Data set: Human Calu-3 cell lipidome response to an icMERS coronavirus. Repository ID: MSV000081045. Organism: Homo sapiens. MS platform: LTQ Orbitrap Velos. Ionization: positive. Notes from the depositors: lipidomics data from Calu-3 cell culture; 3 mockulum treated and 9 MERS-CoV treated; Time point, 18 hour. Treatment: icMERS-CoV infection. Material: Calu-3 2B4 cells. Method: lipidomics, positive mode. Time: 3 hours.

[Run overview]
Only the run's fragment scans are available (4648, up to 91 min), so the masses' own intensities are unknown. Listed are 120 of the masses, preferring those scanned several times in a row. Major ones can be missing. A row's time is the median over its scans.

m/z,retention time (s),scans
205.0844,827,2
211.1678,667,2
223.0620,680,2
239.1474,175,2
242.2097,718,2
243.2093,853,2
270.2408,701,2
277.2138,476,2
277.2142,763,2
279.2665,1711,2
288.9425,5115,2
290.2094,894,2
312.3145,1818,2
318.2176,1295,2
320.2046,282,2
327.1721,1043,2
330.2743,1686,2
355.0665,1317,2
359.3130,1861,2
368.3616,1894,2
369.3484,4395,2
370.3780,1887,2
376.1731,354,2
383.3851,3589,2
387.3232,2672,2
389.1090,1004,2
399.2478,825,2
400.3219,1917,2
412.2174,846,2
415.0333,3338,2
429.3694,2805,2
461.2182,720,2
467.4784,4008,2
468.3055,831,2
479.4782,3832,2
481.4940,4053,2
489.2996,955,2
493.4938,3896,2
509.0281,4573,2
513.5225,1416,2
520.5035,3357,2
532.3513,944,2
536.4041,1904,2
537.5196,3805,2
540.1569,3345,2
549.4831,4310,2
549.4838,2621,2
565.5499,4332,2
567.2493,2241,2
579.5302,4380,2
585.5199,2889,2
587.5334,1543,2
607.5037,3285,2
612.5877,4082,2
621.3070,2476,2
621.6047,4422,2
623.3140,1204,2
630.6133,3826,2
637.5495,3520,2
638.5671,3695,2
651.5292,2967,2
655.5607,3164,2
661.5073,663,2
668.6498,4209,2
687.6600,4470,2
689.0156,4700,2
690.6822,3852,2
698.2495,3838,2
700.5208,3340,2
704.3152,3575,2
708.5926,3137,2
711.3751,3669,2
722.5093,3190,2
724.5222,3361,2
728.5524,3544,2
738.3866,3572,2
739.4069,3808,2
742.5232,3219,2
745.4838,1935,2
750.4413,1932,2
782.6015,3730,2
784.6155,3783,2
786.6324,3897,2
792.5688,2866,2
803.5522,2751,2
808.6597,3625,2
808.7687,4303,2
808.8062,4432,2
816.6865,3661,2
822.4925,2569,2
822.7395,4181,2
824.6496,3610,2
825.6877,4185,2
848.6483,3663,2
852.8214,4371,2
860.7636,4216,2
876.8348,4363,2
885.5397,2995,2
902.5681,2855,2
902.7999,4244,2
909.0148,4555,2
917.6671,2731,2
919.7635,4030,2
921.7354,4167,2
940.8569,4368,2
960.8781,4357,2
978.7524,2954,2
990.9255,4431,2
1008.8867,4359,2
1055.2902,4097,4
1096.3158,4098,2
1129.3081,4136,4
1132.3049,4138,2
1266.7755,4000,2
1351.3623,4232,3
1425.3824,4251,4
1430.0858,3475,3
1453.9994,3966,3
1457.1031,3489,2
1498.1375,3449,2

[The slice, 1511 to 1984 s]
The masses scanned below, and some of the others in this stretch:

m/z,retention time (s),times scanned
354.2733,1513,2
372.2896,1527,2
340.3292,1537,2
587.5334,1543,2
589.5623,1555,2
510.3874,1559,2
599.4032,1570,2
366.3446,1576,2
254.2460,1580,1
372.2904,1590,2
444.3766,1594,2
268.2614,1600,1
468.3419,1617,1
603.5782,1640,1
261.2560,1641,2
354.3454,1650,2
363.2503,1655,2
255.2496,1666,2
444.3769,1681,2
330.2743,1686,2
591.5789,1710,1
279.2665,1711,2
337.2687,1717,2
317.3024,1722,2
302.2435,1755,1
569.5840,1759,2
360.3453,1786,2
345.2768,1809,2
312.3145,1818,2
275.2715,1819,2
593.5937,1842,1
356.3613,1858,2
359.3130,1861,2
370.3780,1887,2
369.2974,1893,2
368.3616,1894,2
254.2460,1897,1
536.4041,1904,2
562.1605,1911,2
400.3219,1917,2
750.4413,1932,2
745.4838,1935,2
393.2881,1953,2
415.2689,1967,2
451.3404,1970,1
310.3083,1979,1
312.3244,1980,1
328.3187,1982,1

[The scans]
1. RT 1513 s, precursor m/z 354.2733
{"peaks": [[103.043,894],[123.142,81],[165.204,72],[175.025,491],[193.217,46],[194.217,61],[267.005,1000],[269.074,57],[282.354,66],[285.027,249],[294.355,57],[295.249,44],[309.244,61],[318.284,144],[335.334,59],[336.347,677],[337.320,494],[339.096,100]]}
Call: Composition C22H37NNaO+; not identified further. Another ion of the same compound would help confirm this.

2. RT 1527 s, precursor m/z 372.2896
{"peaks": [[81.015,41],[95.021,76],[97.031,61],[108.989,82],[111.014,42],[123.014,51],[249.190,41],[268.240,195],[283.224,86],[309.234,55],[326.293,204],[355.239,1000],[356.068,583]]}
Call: Composition C21H42NO2S+; not identified further. A better scan would help confirm this. Some main peaks are unassigned, so the spectrum may be mixed.

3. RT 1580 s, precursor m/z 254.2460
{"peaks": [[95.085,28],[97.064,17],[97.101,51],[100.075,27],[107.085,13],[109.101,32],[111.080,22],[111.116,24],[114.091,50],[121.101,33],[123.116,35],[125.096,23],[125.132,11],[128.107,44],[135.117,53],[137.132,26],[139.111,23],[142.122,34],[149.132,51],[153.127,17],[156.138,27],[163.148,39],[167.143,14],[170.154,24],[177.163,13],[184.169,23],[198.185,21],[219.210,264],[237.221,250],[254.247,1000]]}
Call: A weak lead: FA 16:1 amide, C16H31NO, [M+H]+. (p = 0.53).
Peaks: 254.247 precursor; 237.221 C16H29O+; 219.210 C16H27+; 198.185 C12H24NO+; 184.169 C11H22NO+; 177.163 C13H21+; 170.154 C10H20NO+; 167.143 C11H19O+; 156.138 C9H18NO+; 153.127 C10H17O+; 142.122 C8H16NO+; 139.111 C9H15O+; 137.132 C10H17+; 135.117 C10H15+; 128.107 C7H14NO+; 125.132 C9H17+; 125.096 C8H13O+; 123.116 C9H15+; 121.101 C9H13+; 114.091 C6H12NO+; 111.116 C8H15+; 111.080 C7H11O+; 109.101 C8H13+; 107.085 C8H11+; 100.075 C5H10NO+; 97.101 C7H13+; 97.064 C6H9O+; 95.085 C7H11+

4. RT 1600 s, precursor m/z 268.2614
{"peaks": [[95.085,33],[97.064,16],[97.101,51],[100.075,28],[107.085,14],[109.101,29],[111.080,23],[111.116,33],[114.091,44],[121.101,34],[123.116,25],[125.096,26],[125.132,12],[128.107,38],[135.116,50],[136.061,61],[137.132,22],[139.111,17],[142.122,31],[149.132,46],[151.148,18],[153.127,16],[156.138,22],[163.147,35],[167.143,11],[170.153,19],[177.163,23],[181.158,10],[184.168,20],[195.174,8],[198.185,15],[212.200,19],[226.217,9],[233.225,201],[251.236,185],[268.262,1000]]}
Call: Probably FA 17:1 amide, C17H33NO, as [M+H]+. (p = 0.81).
Peaks: 268.262 precursor; 251.236 C17H31O+; 233.225 C17H29+; 226.217 C14H28NO+; 212.200 C13H26NO+; 198.185 C12H24NO+; 195.174 C13H23O+; 184.168 C11H22NO+; 181.158 C12H21O+; 170.153 C10H20NO+; 167.143 C11H19O+; 156.138 C9H18NO+; 153.127 C10H17O+; 151.148 C11H19+; 142.122 C8H16NO+; 139.111 C9H15O+; 137.132 C10H17+; 135.116 C10H15+; 128.107 C7H14NO+; 125.132 C9H17+; 125.096 C8H13O+; 123.116 C9H15+; 121.101 C9H13+; 114.091 C6H12NO+; 111.116 C8H15+; 111.080 C7H11O+; 109.101 C8H13+; 107.085 C8H11+; 100.075 C5H10NO+; 97.101 C7H13+; 97.064 C6H9O+; 95.085 C7H11+

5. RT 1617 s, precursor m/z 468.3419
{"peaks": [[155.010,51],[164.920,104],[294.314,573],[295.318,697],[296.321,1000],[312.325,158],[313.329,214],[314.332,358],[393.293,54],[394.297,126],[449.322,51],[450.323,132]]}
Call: Tentative composition C23H51NO6P+. The call may need more than this one scan.

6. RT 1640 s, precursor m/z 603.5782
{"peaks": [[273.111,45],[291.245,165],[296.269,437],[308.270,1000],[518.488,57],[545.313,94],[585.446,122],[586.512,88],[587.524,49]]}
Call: Ranked ion formulas (unconfirmed): C39H75N2O2+ 0.11.

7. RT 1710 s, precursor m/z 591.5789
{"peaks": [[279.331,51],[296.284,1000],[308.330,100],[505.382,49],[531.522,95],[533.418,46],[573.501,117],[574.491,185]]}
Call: Tentative composition C38H75N2O2+. A better scan would help confirm this.

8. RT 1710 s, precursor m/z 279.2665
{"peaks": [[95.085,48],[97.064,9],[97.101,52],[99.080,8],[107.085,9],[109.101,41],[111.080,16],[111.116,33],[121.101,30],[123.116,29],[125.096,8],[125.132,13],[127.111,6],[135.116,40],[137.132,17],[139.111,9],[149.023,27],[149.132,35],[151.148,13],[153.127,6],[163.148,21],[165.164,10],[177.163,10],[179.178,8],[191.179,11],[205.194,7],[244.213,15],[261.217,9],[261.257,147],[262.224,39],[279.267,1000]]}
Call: A weak lead: FA 19:1, C19H36O2, [M+H-H2O]+. (p = 0.52).
Peaks: 279.267 precursor; 261.257 C19H33+; 205.194 C15H25+; 191.179 C14H23+; 179.178 C13H23+; 177.163 C13H21+; 165.164 C12H21+; 163.148 C12H19+; 153.127 C10H17O+; 151.148 C11H19+; 149.132 C11H17+; 139.111 C9H15O+; 137.132 C10H17+; 135.116 C10H15+; 127.111 C8H15O+; 125.132 C9H17+; 125.096 C8H13O+; 123.116 C9H15+; 121.101 C9H13+; 111.116 C8H15+; 111.080 C7H11O+; 109.101 C8H13+; 107.085 C8H11+; 99.080 C6H11O+; 97.101 C7H13+; 97.064 C6H9O+; 95.085 C7H11+

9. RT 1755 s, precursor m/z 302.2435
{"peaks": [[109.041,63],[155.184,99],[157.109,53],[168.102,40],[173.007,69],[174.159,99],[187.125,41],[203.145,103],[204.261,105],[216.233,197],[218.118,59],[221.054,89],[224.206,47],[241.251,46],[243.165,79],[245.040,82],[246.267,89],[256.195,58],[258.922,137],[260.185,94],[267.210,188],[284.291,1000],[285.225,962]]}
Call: Composition C18H33NNaO+; not identified further. Another ion of the same compound would help confirm this. Some main peaks are unassigned, so the spectrum may be mixed.

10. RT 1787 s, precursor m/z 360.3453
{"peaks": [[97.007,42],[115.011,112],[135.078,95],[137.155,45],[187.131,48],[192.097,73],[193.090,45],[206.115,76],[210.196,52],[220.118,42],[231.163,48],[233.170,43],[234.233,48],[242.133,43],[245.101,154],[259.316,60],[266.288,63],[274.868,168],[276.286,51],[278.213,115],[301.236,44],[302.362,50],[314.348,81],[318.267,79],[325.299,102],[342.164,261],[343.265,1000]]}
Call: Tentative composition C21H46NO3+. A better scan would help confirm this. Some main peaks are unassigned, so the spectrum may be mixed.

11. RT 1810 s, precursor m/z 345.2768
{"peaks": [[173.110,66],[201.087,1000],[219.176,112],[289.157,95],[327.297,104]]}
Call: Composition C23H37O2+; not identified further. A better scan would help confirm this. Some main peaks are unassigned, so the spectrum may be mixed.

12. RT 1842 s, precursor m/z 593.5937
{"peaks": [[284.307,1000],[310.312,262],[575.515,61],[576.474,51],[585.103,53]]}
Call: Tentative composition C38H77N2O2+. A better scan would help confirm this. (p = 0.73)

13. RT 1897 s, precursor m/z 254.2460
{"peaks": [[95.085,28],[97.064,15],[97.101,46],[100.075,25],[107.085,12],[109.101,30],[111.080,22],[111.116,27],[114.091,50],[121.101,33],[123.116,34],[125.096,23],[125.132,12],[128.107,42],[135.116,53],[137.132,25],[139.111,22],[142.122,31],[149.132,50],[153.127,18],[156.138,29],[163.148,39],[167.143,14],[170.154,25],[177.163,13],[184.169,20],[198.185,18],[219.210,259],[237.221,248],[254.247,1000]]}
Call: A weak lead: FA 16:1 amide, C16H31NO, [M+H]+. (p = 0.53).
Peaks: 254.247 precursor; 237.221 C16H29O+; 219.210 C16H27+; 198.185 C12H24NO+; 184.169 C11H22NO+; 177.163 C13H21+; 170.154 C10H20NO+; 167.143 C11H19O+; 156.138 C9H18NO+; 153.127 C10H17O+; 142.122 C8H16NO+; 139.111 C9H15O+; 137.132 C10H17+; 135.116 C10H15+; 128.107 C7H14NO+; 125.132 C9H17+; 125.096 C8H13O+; 123.116 C9H15+; 121.101 C9H13+; 114.091 C6H12NO+; 111.116 C8H15+; 111.080 C7H11O+; 109.101 C8H13+; 107.085 C8H11+; 100.075 C5H10NO+; 97.101 C7H13+; 97.064 C6H9O+; 95.085 C7H11+

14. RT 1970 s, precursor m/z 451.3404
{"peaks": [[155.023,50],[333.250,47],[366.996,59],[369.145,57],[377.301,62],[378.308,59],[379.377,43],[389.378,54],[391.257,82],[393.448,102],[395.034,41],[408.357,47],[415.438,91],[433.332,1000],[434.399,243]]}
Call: Mass differences fit H2O to 433.332. Ranked ion formulas (unconfirmed): C28H43N4O+ 0.12.

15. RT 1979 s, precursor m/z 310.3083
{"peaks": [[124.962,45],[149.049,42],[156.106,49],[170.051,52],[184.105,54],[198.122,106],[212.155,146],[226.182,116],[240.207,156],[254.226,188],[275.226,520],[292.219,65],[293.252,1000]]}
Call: Tentative composition C20H40NO+. A better scan would help confirm this. Some main peaks are unassigned, so the spectrum may be mixed.

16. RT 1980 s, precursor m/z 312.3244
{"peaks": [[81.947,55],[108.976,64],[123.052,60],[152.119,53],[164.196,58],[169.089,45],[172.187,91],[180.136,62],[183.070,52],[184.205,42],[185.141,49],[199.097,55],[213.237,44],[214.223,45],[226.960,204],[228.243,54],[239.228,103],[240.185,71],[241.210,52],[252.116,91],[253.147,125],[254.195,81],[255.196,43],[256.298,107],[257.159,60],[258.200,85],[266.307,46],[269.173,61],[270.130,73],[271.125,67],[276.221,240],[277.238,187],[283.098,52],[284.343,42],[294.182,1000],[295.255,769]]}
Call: Tentative composition C20H42NO+. A better scan would help confirm this.

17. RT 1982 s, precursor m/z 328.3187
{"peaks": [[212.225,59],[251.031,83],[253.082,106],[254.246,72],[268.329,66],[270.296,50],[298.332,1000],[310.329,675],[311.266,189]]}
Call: Tentative composition C20H42NO2+. Some main peaks are unassigned, so the spectrum may be mixed.

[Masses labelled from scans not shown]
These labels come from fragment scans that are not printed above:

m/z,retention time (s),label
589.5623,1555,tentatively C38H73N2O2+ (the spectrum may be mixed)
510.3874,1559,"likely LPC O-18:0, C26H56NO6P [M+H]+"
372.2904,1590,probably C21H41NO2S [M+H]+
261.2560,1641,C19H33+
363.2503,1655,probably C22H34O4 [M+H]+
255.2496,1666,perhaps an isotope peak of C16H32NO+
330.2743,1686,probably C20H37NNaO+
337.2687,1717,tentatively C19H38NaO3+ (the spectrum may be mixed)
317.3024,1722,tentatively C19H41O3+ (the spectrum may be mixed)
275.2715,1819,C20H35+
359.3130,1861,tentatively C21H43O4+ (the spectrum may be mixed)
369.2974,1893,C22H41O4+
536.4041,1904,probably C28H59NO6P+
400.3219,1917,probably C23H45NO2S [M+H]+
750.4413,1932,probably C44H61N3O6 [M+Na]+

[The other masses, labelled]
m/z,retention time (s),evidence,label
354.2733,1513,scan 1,probably C22H37NNaO+
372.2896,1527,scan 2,probably C21H42NO2S+ (the spectrum may be mixed)
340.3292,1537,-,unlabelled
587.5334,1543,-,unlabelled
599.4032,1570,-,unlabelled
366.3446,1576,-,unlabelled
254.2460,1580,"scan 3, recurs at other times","tentatively FA 16:1 amide, C16H31NO [M+H]+ (perhaps background, or a peak's tail)"
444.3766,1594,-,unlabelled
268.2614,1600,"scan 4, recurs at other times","likely FA 17:1 amide, C17H33NO [M+H]+, usually a lab contaminant (perhaps background, or a peak's tail)"
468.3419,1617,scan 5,tentatively C23H51NO6P+
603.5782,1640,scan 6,unlabelled
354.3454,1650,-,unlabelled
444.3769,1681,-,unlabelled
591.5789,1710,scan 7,tentatively C38H75N2O2+
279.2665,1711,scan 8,"tentatively FA 19:1, C19H36O2 [M+H-H2O]+"
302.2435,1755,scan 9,probably C18H33NNaO+ (the spectrum may be mixed)
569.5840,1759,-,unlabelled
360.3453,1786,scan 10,tentatively C21H46NO3+ (the spectrum may be mixed)
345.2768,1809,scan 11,probably C23H37O2+ (the spectrum may be mixed)
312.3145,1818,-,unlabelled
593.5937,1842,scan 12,tentatively C38H77N2O2+
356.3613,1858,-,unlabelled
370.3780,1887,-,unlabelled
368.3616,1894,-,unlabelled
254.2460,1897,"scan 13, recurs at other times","tentatively FA 16:1 amide, C16H31NO [M+H]+ (perhaps background, or a peak's tail)"
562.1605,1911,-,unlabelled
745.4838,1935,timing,probably [M+NH4]+ of the molecule that gives 750.4413 (C44H61N3O6)
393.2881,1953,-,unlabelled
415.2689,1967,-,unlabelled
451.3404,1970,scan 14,unlabelled
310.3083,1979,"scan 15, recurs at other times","tentatively C20H40NO+ (the spectrum may be mixed) (perhaps background, or a peak's tail)"
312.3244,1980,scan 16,tentatively C20H42NO+
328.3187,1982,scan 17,tentatively C20H42NO2+ (the spectrum may be mixed)

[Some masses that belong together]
- At 1932 s, 2 masses probably come from one molecule, C44H61N3O6: 750.4413 [M+Na]+ and 745.4838 [M+NH4]+.